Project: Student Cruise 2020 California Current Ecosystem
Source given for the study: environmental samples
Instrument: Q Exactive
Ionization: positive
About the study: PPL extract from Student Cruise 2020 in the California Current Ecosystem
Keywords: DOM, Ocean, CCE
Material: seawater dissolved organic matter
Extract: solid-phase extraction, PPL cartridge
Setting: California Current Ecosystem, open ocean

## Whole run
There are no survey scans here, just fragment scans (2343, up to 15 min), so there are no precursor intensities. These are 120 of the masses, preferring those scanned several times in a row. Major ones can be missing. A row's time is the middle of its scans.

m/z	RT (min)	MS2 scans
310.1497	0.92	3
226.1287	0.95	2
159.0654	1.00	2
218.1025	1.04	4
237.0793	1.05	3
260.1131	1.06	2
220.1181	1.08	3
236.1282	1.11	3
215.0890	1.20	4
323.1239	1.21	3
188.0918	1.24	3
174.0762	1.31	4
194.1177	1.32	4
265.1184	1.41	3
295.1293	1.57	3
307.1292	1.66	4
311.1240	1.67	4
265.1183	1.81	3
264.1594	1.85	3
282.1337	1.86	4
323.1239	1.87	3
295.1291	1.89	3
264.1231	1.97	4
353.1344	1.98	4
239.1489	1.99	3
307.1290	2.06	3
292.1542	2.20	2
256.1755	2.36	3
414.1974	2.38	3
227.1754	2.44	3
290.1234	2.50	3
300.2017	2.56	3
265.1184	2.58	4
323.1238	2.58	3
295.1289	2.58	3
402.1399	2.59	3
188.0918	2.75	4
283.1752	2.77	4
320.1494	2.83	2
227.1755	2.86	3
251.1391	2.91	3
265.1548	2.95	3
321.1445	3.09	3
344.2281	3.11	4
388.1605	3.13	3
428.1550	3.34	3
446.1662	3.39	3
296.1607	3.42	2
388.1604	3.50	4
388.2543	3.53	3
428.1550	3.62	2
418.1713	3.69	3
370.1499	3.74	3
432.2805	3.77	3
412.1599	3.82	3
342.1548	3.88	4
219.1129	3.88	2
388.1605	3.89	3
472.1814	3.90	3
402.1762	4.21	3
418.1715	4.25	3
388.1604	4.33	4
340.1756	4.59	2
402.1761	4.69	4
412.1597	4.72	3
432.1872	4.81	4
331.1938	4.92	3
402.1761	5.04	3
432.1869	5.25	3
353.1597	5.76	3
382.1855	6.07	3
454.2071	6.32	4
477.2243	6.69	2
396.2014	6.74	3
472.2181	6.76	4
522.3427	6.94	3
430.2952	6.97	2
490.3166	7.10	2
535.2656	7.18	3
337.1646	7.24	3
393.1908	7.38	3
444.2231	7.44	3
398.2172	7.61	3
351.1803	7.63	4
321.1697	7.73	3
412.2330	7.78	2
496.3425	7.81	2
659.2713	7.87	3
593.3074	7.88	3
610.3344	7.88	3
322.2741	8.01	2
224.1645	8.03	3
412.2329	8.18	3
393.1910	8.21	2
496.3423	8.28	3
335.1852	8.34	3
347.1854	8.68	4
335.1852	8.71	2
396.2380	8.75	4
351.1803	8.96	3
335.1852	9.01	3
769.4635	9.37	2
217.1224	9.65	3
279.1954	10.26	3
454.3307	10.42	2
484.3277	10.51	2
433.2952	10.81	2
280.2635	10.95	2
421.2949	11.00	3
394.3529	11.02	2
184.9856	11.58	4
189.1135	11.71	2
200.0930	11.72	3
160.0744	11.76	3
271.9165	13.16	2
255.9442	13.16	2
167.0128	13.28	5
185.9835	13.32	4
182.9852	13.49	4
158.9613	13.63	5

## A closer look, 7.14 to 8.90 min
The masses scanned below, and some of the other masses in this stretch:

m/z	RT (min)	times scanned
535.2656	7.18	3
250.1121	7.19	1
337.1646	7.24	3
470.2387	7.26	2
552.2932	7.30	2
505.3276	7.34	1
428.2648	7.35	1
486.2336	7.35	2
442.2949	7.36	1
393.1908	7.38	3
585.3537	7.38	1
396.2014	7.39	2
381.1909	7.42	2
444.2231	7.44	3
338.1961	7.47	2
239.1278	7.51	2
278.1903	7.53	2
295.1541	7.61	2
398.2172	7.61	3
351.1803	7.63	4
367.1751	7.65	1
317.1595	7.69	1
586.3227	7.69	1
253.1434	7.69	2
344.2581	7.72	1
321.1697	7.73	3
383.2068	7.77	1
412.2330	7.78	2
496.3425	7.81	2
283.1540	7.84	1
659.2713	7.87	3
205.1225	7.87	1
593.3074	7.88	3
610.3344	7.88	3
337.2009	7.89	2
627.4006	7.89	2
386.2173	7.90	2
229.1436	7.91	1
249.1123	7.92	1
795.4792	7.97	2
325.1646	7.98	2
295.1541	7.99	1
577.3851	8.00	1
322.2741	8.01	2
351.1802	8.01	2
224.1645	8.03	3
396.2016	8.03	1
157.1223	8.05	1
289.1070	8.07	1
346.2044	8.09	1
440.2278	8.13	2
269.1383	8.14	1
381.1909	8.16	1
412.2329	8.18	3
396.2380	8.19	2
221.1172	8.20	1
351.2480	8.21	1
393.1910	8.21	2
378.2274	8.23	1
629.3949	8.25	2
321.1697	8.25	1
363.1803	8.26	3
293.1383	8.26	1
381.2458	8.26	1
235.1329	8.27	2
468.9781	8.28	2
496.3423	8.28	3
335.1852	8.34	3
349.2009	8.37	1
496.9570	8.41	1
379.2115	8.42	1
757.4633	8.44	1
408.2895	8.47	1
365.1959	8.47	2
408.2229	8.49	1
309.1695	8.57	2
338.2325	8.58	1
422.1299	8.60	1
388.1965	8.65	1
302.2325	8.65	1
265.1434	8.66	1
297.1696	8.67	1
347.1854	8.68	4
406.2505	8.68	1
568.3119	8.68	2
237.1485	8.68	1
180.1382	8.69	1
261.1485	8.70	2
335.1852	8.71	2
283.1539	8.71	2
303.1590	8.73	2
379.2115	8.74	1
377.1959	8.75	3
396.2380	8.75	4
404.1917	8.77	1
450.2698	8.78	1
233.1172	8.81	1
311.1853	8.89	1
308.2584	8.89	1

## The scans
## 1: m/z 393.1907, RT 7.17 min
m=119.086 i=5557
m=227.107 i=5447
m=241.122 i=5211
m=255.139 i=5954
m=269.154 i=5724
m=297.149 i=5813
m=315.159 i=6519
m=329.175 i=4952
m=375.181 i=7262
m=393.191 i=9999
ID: C21H29O7+; most likely C21H28O7 as [M+H]+. No structure assigned. Estimated probability 0.73.
Peak formulas, by exact mass:
- 119.086 C9H11+
- 227.107 C15H15O2+
- 241.122 C16H17O2+
- 255.139 C17H19O2+
- 269.154 C18H21O2+
- 297.149 C19H21O3+
- 329.175 C20H25O4+
- 375.181 C21H27O6+
- 393.191 C21H29O7+ (precursor)

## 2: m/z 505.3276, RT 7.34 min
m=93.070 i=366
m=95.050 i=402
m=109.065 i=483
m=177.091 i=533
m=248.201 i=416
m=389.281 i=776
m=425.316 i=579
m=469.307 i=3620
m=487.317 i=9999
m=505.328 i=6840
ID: C28H45N2O6+; most likely C28H44N2O6 as [M+H]+. No structure assigned. Estimated probability 0.87.
Peak formulas, by exact mass:
- 95.050 C6H7O+
- 109.065 C7H9O+
- 177.091 C11H13O2+
- 389.281 C23H37N2O3+
- 487.317 C28H43N2O5+
- 505.328 C28H45N2O6+ (precursor)

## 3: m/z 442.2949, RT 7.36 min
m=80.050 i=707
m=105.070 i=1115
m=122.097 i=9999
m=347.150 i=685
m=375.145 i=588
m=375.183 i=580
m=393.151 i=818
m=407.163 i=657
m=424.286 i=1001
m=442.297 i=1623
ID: Best ion formula, uncertain: C27H40NO4+. Estimated probability 0.90.
Peak formulas, by exact mass:
- 80.050 C5H6N+
- 105.070 C8H9+
- 122.097 C8H12N+
- 424.286 C27H38NO3+
- 442.297 C27H40NO4+ (precursor)

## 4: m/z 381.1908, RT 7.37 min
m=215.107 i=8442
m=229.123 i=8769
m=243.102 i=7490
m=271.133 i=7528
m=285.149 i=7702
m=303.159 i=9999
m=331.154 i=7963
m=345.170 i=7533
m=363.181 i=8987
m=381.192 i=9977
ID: C20H29O7+; most likely C20H28O7 as [M+H]+. No structure assigned. Estimated probability 0.95.
Peak formulas, by exact mass:
- 215.107 C14H15O2+
- 229.123 C15H17O2+
- 271.133 C17H19O3+
- 363.181 C20H27O6+
- 381.192 C20H29O7+ (precursor)

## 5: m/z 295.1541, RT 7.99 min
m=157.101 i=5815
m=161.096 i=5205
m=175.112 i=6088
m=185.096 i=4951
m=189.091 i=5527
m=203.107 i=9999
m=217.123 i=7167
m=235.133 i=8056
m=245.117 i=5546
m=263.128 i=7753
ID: C16H23O5+; most likely C16H22O5 as [M+H]+. No structure assigned. Estimated probability 0.83.
Peak formulas, by exact mass:
- 157.101 C12H13+
- 161.096 C11H13O+
- 175.112 C12H15O+
- 185.096 C13H13O+
- 189.091 C12H13O2+
- 203.107 C13H15O2+
- 217.123 C14H17O2+
- 245.117 C15H17O3+
- 263.128 C15H19O4+

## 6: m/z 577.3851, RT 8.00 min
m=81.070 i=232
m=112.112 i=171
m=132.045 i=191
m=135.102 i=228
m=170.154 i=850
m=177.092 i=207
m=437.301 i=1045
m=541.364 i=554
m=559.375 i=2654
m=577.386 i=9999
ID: Best ion formula, uncertain: C32H53N2O7+. Estimated probability 0.88.
Peak formulas, by exact mass:
- 81.070 C6H9+
- 112.112 C7H14N+
- 132.045 C8H6NO+
- 135.102 C6H15O3+
- 170.154 C10H20NO+
- 177.092 C11H13O2+
- 541.364 C32H49N2O5+
- 559.375 C32H51N2O6+
- 577.386 C32H53N2O7+ (precursor)

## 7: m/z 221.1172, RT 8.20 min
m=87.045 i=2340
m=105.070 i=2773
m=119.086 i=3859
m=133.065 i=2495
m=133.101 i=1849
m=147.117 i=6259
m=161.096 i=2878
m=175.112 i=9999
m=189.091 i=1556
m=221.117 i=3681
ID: C13H17O3+; most likely C13H16O3 as [M+H]+. No structure assigned. Estimated probability 0.74.
Peak formulas, by exact mass:
- 87.045 C4H7O2+
- 105.070 C8H9+
- 119.086 C9H11+
- 133.065 C9H9O+
- 147.117 C11H15+
- 161.096 C11H13O+
- 175.112 C12H15O+
- 189.091 C12H13O2+
- 221.117 C13H17O3+ (precursor)

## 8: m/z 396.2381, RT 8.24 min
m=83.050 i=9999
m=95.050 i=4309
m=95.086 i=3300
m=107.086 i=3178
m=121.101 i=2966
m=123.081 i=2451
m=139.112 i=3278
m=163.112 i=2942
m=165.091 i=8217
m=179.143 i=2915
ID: Ion formula C21H34NO6+; adduct and structure open. Estimated probability 1.00.
Peak formulas, by exact mass:
- 83.050 C5H7O+
- 95.050 C6H7O+
- 95.086 C7H11+
- 107.086 C8H11+
- 121.101 C9H13+
- 123.081 C8H11O+
- 139.112 C9H15O+
- 163.112 C11H15O+
- 165.091 C10H13O2+
- 179.143 C12H19O+

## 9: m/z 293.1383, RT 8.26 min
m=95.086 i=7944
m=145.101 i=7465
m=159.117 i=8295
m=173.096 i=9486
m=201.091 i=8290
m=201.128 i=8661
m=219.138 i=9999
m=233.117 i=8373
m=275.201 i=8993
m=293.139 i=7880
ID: Ion formula C16H21O5+; adduct and structure open. Estimated probability 0.96.
Peak formulas, by exact mass:
- 95.086 C7H11+
- 159.117 C12H15+
- 173.096 C12H13O+
- 201.091 C13H13O2+
- 201.128 C14H17O+
- 293.139 C16H21O5+ (precursor)

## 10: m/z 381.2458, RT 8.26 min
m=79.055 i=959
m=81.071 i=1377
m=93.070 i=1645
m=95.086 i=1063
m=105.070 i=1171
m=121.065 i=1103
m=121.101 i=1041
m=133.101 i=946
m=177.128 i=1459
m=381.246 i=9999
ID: By mass alone: 121.101 C9H13+, 121.065 C8H9O+, 105.070 C8H9+, 95.086 C7H11+, 93.070 C7H9+, 81.071 C6H9+, 79.055 C6H7+.

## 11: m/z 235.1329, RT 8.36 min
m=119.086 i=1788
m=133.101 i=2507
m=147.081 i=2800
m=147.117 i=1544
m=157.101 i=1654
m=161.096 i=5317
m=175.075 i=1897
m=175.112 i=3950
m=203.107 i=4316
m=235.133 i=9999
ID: Ion formula C14H19O3+; adduct and structure open. Estimated probability 1.00.
Peak formulas, by exact mass:
- 119.086 C9H11+
- 147.081 C10H11O+
- 147.117 C11H15+
- 157.101 C12H13+
- 161.096 C11H13O+
- 175.075 C11H11O2+
- 175.112 C12H15O+
- 203.107 C13H15O2+
- 235.133 C14H19O3+ (precursor)

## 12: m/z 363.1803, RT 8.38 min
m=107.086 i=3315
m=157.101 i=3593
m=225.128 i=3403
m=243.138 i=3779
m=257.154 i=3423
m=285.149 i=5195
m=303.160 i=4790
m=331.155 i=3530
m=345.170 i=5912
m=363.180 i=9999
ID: Ion formula C20H27O6+; adduct and structure open. Estimated probability 1.00.
Peak formulas, by exact mass:
- 107.086 C8H11+
- 157.101 C12H13+
- 225.128 C16H17O+
- 257.154 C17H21O2+
- 285.149 C18H21O3+
- 303.160 C18H23O4+
- 331.155 C19H23O5+
- 345.170 C20H25O5+
- 363.180 C20H27O6+ (precursor)

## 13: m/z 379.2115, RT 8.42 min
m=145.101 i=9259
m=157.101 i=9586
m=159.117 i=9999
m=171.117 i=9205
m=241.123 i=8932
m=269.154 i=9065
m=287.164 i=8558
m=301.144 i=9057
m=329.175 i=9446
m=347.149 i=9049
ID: Ion formula C21H31O6+; adduct and structure open. Estimated probability 1.00.
Peak formulas, by exact mass:
- 157.101 C12H13+
- 159.117 C12H15+
- 171.117 C13H15+
- 269.154 C18H21O2+
- 329.175 C20H25O4+

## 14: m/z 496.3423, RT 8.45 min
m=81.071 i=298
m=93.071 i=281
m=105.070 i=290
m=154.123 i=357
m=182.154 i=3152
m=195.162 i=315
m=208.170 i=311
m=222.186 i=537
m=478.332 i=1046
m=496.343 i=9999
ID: Ion formula C31H46NO4+; adduct and structure open. Estimated probability 0.97.
Peak formulas, by exact mass:
- 81.071 C6H9+
- 93.071 C7H9+
- 105.070 C8H9+
- 154.123 C9H16NO+
- 182.154 C11H20NO+
- 208.170 C13H22NO+
- 222.186 C14H24NO+
- 496.343 C31H46NO4+ (precursor)

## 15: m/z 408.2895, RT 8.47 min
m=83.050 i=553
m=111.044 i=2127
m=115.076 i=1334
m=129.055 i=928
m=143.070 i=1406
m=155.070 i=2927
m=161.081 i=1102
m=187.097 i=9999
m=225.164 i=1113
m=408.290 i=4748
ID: By mass alone: 129.055 C6H9O3+, 115.076 C6H11O2+, 111.044 C6H7O2+, 83.050 C5H7O+.

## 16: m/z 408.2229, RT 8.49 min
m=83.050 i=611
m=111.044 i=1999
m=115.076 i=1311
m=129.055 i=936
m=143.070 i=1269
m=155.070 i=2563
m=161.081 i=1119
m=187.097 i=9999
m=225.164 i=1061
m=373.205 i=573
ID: C18H34NO9+; most likely C18H30O9 as [M+NH4]+. No structure assigned. Estimated probability 0.95.
Candidates for C18H30O9 [M+NH4]+, with the chance of each:
- COC(=O)CCCCC(=O)OCCOCCOC(=O)CCCCC(=O)OC (in silico) (16%)
- CCCC(C(=O)OC)C(=O)OCCOCCOC(=O)C(CCC)C(=O)OC (5%)
- COC(=O)C(C(=O)OCCOCCOC(=O)C(C(=O)OC)C(C)C)C(C)C (5%)
- none of these (74%)
Peak formulas, by exact mass:
- 83.050 C5H7O+
- 111.044 C6H7O2+
- 115.076 C6H11O2+
- 129.055 C6H9O3+
- 143.070 C7H11O3+
- 155.070 C8H11O3+
- 161.081 C7H13O4+
- 187.097 C9H15O4+
- 225.164 C17H21+

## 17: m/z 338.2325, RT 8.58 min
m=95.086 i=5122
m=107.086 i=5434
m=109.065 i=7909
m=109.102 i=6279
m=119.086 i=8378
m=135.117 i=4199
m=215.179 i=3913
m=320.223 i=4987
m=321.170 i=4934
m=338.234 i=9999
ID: Ion formula C19H32NO4+; adduct and structure open. Estimated probability 0.99.
Peak formulas, by exact mass:
- 95.086 C7H11+
- 107.086 C8H11+
- 109.065 C7H9O+
- 109.102 C8H13+
- 119.086 C9H11+
- 135.117 C10H15+
- 215.179 C16H23+
- 320.223 C19H30NO3+
- 338.234 C19H32NO4+ (precursor)

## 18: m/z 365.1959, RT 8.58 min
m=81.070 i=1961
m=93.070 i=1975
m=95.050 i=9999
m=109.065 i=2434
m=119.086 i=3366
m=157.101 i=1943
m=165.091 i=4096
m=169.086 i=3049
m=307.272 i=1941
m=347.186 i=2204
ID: Ion formula C20H29O6+; adduct and structure open. Estimated probability 1.00.
Peak formulas, by exact mass:
- 81.070 C6H9+
- 93.070 C7H9+
- 95.050 C6H7O+
- 109.065 C7H9O+
- 119.086 C9H11+
- 157.101 C12H13+
- 165.091 C10H13O2+
- 169.086 C9H13O3+
- 347.186 C20H27O5+

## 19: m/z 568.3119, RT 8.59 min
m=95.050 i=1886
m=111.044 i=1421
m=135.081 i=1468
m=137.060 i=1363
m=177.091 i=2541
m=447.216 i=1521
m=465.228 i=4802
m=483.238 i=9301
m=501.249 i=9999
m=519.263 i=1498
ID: C29H46NO10+; most likely C29H42O10 as [M+NH4]+. No structure assigned. Estimated probability 0.96.
Peak formulas, by exact mass:
- 95.050 C6H7O+
- 111.044 C6H7O2+
- 135.081 C9H11O+
- 137.060 C8H9O2+
- 177.091 C11H13O2+
- 501.249 C28H37O8+
- 519.263 C28H39O9+

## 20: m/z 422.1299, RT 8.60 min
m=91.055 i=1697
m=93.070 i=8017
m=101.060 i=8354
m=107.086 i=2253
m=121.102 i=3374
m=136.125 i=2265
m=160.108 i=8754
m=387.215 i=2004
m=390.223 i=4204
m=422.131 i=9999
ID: By mass alone: 121.102 C9H13+, 107.086 C8H11+, 101.060 C5H9O2+, 93.070 C7H9+, 91.055 C7H7+. Possible markers: 91.055 (benzyl or tropylium).

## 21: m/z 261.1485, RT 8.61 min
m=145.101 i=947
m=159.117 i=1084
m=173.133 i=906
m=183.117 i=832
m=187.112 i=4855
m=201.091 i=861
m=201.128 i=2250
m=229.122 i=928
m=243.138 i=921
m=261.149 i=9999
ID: Ion formula C16H21O3+; adduct and structure open. Estimated probability 1.00.
Peak formulas, by exact mass:
- 159.117 C12H15+
- 173.133 C13H17+
- 183.117 C14H15+
- 187.112 C13H15O+
- 201.091 C13H13O2+
- 201.128 C14H17O+
- 229.122 C15H17O2+
- 261.149 C16H21O3+ (precursor)

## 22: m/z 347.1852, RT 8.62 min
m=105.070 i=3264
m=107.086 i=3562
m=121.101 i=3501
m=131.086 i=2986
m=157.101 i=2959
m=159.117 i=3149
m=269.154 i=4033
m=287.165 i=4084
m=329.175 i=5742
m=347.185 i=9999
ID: Ion formula C20H27O5+; adduct and structure open. Estimated probability 1.00.
Peak formulas, by exact mass:
- 105.070 C8H9+
- 107.086 C8H11+
- 121.101 C9H13+
- 131.086 C10H11+
- 157.101 C12H13+
- 159.117 C12H15+
- 269.154 C18H21O2+
- 287.165 C18H23O3+
- 329.175 C20H25O4+
- 347.185 C20H27O5+ (precursor)

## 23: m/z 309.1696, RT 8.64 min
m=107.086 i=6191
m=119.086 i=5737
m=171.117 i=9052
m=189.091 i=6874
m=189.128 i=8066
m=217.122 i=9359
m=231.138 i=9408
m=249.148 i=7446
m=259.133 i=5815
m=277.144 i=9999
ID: Ion formula C17H25O5+; adduct and structure open. Estimated probability 1.00.
Peak formulas, by exact mass:
- 107.086 C8H11+
- 119.086 C9H11+
- 171.117 C13H15+
- 189.091 C12H13O2+
- 189.128 C13H17O+
- 231.138 C15H19O2+
- 259.133 C16H19O3+
- 277.144 C16H21O4+

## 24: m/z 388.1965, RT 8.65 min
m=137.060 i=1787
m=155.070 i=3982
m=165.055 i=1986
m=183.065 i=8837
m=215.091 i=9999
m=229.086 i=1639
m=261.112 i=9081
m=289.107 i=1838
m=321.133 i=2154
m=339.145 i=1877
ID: C18H30NO8+; most likely C18H26O8 as [M+NH4]+. No structure assigned. Estimated probability 0.99.
Peak formulas, by exact mass:
- 137.060 C8H9O2+
- 155.070 C8H11O3+
- 165.055 C9H9O3+
- 183.065 C9H11O4+
- 215.091 C10H15O5+
- 261.112 C15H17O4+
- 339.145 C17H23O7+

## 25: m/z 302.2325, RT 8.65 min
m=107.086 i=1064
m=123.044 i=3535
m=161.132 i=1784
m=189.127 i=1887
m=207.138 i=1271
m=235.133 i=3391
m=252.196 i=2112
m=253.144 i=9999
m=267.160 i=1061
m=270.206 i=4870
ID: Ion formula C16H32NO4+; adduct and structure open. A better scan would help confirm this.

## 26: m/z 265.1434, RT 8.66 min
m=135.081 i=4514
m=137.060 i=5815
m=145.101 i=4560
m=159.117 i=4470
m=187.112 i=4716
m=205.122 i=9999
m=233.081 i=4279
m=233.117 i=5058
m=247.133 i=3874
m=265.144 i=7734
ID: Ion formula C15H21O4+; adduct and structure open. Estimated probability 1.00.
Peak formulas, by exact mass:
- 135.081 C9H11O+
- 137.060 C8H9O2+
- 159.117 C12H15+
- 187.112 C13H15O+
- 205.122 C13H17O2+
- 265.144 C15H21O4+ (precursor)

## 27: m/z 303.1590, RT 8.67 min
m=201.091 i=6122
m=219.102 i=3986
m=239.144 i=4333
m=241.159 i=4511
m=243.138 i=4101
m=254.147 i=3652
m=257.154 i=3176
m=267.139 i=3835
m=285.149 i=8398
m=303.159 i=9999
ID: Ion formula C18H23O4+; adduct and structure open. Estimated probability 1.00.
Peak formulas, by exact mass:
- 201.091 C13H13O2+
- 219.102 C13H15O3+
- 239.144 C17H19O+
- 241.159 C17H21O+
- 243.138 C16H19O2+
- 257.154 C17H21O2+
- 267.139 C18H19O2+
- 285.149 C18H21O3+
- 303.159 C18H23O4+ (precursor)

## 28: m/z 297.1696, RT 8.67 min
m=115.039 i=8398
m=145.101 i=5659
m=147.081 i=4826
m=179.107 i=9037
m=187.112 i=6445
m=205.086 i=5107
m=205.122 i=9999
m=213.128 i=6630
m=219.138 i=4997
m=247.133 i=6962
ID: C16H25O5+; most likely C16H24O5 as [M+H]+. No structure assigned. Estimated probability 0.85.
Peak formulas, by exact mass:
- 115.039 C5H7O3+
- 147.081 C10H11O+
- 179.107 C11H15O2+
- 187.112 C13H15O+
- 205.122 C13H17O2+
- 213.128 C15H17O+
- 219.138 C14H19O2+

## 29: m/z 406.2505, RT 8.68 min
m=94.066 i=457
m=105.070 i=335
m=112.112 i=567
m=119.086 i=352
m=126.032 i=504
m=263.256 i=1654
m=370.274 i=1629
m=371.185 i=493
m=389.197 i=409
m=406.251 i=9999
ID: Precursor loses HCl to 370.274. By mass alone: 119.086 C9H11+, 112.112 C7H14N+, 105.070 C8H9+, 94.066 C6H8N+.

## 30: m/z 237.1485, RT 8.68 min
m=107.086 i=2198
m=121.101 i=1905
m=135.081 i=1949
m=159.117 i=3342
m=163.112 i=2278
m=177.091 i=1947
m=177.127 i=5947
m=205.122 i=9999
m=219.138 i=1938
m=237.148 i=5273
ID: C14H21O3+; most likely C14H20O3 as [M+H]+. No structure assigned. Estimated probability 0.91.
Peak formulas, by exact mass:
- 107.086 C8H11+
- 121.101 C9H13+
- 135.081 C9H11O+
- 159.117 C12H15+
- 163.112 C11H15O+
- 177.091 C11H13O2+
- 177.127 C12H17O+
- 205.122 C13H17O2+
- 237.148 C14H21O3+ (precursor)

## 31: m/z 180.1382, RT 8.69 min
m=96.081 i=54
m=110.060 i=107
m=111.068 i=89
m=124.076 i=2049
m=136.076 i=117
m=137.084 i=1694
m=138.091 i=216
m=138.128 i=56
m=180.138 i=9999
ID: Ion formula C11H18NO+; adduct and structure open. Estimated probability 1.00.
Peak formulas, by exact mass:
- 110.060 C6H8NO+
- 124.076 C7H10NO+
- 136.076 C8H10NO+
- 137.084 C8H11NO+•
- 138.091 C8H12NO+
- 180.138 C11H18NO+ (precursor)

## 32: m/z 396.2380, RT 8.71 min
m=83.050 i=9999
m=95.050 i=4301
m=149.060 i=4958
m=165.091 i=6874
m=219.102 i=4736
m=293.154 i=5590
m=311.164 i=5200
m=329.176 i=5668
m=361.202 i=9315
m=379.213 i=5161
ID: C21H34NO6+; most likely C21H30O6 as [M+NH4]+. No structure assigned. Estimated probability 0.99.
Peak formulas, by exact mass:
- 83.050 C5H7O+
- 95.050 C6H7O+
- 149.060 C9H9O2+
- 165.091 C10H13O2+
- 219.102 C13H15O3+
- 329.176 C20H25O4+
- 361.202 C21H29O5+
- 379.213 C21H31O6+

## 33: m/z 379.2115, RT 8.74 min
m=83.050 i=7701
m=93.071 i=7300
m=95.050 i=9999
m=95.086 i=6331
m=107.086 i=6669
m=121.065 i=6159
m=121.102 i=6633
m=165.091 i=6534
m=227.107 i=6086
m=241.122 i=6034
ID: Elutes with scan 32, and together they fit one molecule, C21H30O6, as [M+NH4]+ there and [M+H]+ here. That would make the ion C21H31O6+.
Peak formulas, by exact mass:
- 83.050 C5H7O+
- 93.071 C7H9+
- 95.050 C6H7O+
- 95.086 C7H11+
- 107.086 C8H11+
- 121.065 C8H9O+
- 121.102 C9H13+
- 165.091 C10H13O2+

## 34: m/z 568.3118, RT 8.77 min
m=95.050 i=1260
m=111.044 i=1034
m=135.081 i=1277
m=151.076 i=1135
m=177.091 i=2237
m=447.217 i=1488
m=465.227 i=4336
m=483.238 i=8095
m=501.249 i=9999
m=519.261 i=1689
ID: C29H46NO10+; most likely C29H42O10 as [M+NH4]+. No structure assigned.

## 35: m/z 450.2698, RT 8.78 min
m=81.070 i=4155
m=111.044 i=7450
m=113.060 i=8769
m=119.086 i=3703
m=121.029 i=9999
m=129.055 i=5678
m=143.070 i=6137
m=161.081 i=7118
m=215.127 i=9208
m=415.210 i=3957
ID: C21H40NO9+; most likely C21H36O9 as [M+NH4]+. No structure assigned. Estimated probability 0.93.
Peak formulas, by exact mass:
- 81.070 C6H9+
- 111.044 C6H7O2+
- 113.060 C6H9O2+
- 119.086 C9H11+
- 121.029 C7H5O2+
- 129.055 C6H9O3+
- 143.070 C7H11O3+
- 161.081 C7H13O4+

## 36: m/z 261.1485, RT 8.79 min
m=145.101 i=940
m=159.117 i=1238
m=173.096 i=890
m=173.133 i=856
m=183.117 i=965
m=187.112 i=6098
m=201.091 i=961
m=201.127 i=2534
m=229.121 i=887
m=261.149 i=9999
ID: Ion formula C16H21O3+; adduct and structure open. Estimated probability 1.00.
Peak formulas, by exact mass:
- 159.117 C12H15+
- 173.096 C12H13O+
- 173.133 C13H17+
- 183.117 C14H15+
- 187.112 C13H15O+
- 201.091 C13H13O2+
- 201.127 C14H17O+
- 261.149 C16H21O3+ (precursor)

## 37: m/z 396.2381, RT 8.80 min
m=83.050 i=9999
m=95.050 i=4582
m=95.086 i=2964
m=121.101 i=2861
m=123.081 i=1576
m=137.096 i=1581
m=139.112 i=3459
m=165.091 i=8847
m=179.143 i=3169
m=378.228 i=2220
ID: Ion formula C21H34NO6+; adduct and structure open. Estimated probability 1.00.
Peak formulas, by exact mass:
- 83.050 C5H7O+
- 95.050 C6H7O+
- 95.086 C7H11+
- 121.101 C9H13+
- 123.081 C8H11O+
- 137.096 C9H13O+
- 139.112 C9H15O+
- 165.091 C10H13O2+
- 179.143 C12H19O+
- 378.228 C21H32NO5+

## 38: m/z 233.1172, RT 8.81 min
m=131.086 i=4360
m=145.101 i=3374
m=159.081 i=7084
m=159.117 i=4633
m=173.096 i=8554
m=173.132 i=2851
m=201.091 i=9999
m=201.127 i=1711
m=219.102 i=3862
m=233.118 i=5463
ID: Ion formula C14H17O3+; adduct and structure open. Estimated probability 1.00.
Peak formulas, by exact mass:
- 131.086 C10H11+
- 159.081 C11H11O+
- 159.117 C12H15+
- 173.096 C12H13O+
- 201.091 C13H13O2+
- 219.102 C13H15O3+
- 233.118 C14H17O3+ (precursor)

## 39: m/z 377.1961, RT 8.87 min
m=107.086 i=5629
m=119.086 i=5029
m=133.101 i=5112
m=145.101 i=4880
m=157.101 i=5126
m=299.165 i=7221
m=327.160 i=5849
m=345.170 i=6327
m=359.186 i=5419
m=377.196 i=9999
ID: Ion formula C21H29O6+; adduct and structure open. Estimated probability 1.00. Likely class: Prenol lipids.
Peak formulas, by exact mass:
- 107.086 C8H11+
- 119.086 C9H11+
- 157.101 C12H13+
- 299.165 C19H23O3+
- 327.160 C20H23O4+
- 345.170 C20H25O5+
- 377.196 C21H29O6+ (precursor)

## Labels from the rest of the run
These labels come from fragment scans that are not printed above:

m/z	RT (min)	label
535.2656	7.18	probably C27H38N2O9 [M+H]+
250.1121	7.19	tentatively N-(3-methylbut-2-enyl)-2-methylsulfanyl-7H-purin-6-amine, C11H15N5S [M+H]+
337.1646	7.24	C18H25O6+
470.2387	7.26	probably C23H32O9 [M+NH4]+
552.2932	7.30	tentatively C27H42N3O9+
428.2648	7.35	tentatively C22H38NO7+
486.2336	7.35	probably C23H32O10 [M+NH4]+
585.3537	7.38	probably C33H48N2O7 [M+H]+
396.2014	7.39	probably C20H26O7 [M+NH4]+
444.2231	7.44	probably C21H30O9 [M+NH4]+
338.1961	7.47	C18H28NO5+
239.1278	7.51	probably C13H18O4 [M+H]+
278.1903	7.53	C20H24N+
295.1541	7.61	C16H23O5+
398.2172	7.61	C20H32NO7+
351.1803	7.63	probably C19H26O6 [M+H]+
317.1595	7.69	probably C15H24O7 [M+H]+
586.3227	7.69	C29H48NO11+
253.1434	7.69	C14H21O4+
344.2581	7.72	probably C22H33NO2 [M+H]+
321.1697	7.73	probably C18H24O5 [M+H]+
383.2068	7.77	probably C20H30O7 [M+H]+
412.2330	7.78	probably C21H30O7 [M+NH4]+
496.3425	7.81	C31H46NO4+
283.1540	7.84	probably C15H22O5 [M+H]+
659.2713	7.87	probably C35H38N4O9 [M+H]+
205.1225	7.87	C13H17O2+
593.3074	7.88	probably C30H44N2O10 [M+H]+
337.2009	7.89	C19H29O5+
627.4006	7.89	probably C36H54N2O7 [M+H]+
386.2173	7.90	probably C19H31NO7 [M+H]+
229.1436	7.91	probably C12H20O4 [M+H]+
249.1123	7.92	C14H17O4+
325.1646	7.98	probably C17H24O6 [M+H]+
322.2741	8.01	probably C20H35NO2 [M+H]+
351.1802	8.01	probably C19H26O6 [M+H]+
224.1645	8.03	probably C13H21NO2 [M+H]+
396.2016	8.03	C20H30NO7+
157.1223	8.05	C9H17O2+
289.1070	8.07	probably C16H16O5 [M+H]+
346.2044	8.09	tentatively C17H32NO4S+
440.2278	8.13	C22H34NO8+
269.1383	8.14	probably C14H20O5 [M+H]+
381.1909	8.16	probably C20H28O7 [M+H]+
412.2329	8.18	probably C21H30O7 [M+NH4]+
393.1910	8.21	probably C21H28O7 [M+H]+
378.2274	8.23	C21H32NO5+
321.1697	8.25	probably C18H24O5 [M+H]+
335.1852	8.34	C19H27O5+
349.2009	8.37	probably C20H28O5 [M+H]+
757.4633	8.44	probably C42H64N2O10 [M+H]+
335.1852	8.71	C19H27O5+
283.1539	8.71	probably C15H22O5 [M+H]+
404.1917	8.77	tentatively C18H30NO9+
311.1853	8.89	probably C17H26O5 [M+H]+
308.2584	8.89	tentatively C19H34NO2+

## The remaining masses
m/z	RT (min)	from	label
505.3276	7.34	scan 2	probably C28H44N2O6 [M+H]+
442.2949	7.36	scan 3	tentatively C27H40NO4+
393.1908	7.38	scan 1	probably C21H28O7 [M+H]+
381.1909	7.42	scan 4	probably C20H28O7 [M+H]+
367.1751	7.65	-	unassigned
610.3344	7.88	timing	probably [M+NH4]+ of the molecule that gives 593.3074 (C30H44N2O10)
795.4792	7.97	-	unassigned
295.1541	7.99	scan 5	probably C16H22O5 [M+H]+
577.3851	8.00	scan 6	tentatively C32H53N2O7+
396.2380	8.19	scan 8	C21H34NO6+
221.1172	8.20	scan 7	probably C13H16O3 [M+H]+
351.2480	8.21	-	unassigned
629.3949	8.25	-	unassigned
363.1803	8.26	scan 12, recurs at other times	C20H27O6+ (perhaps background, or a peak's tail)
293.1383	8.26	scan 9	C16H21O5+
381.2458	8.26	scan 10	unassigned
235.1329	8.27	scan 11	C14H19O3+
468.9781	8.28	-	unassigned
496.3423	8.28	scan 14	C31H46NO4+
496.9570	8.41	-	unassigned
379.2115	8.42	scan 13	C21H31O6+
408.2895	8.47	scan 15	unassigned
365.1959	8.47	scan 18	C20H29O6+
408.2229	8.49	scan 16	probably C18H30O9 [M+NH4]+
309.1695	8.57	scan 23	C17H25O5+
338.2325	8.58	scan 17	C19H32NO4+
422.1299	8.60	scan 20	unassigned
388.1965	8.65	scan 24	probably C18H26O8 [M+NH4]+
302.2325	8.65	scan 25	probably C16H32NO4+
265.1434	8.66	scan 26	C15H21O4+
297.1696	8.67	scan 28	probably C16H24O5 [M+H]+
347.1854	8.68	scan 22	C20H27O5+
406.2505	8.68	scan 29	unassigned
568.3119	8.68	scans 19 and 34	probably C29H42O10 [M+NH4]+
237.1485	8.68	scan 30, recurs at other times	probably C14H20O3 [M+H]+ (perhaps background, or a peak's tail)
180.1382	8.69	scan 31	C11H18NO+
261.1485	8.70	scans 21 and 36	C16H21O3+
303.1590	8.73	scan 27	C18H23O4+
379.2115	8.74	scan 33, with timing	probably [M+H]+ of the molecule that gives 396.2380 (C21H30O6)
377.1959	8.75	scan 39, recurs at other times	C21H29O6+ (perhaps background, or a peak's tail)
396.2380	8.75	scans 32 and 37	probably C21H30O6 [M+NH4]+
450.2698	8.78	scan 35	probably C21H36O9 [M+NH4]+
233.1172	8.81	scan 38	C14H17O3+

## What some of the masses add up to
- At 7.88 min, 2 masses probably come from one molecule, C30H44N2O10: 593.3074 [M+H]+ and 610.3344 [M+NH4]+.
- At 8.75 min, 2 masses probably come from one molecule, C21H30O6: 396.2380 [M+NH4]+ and 379.2115 [M+H]+.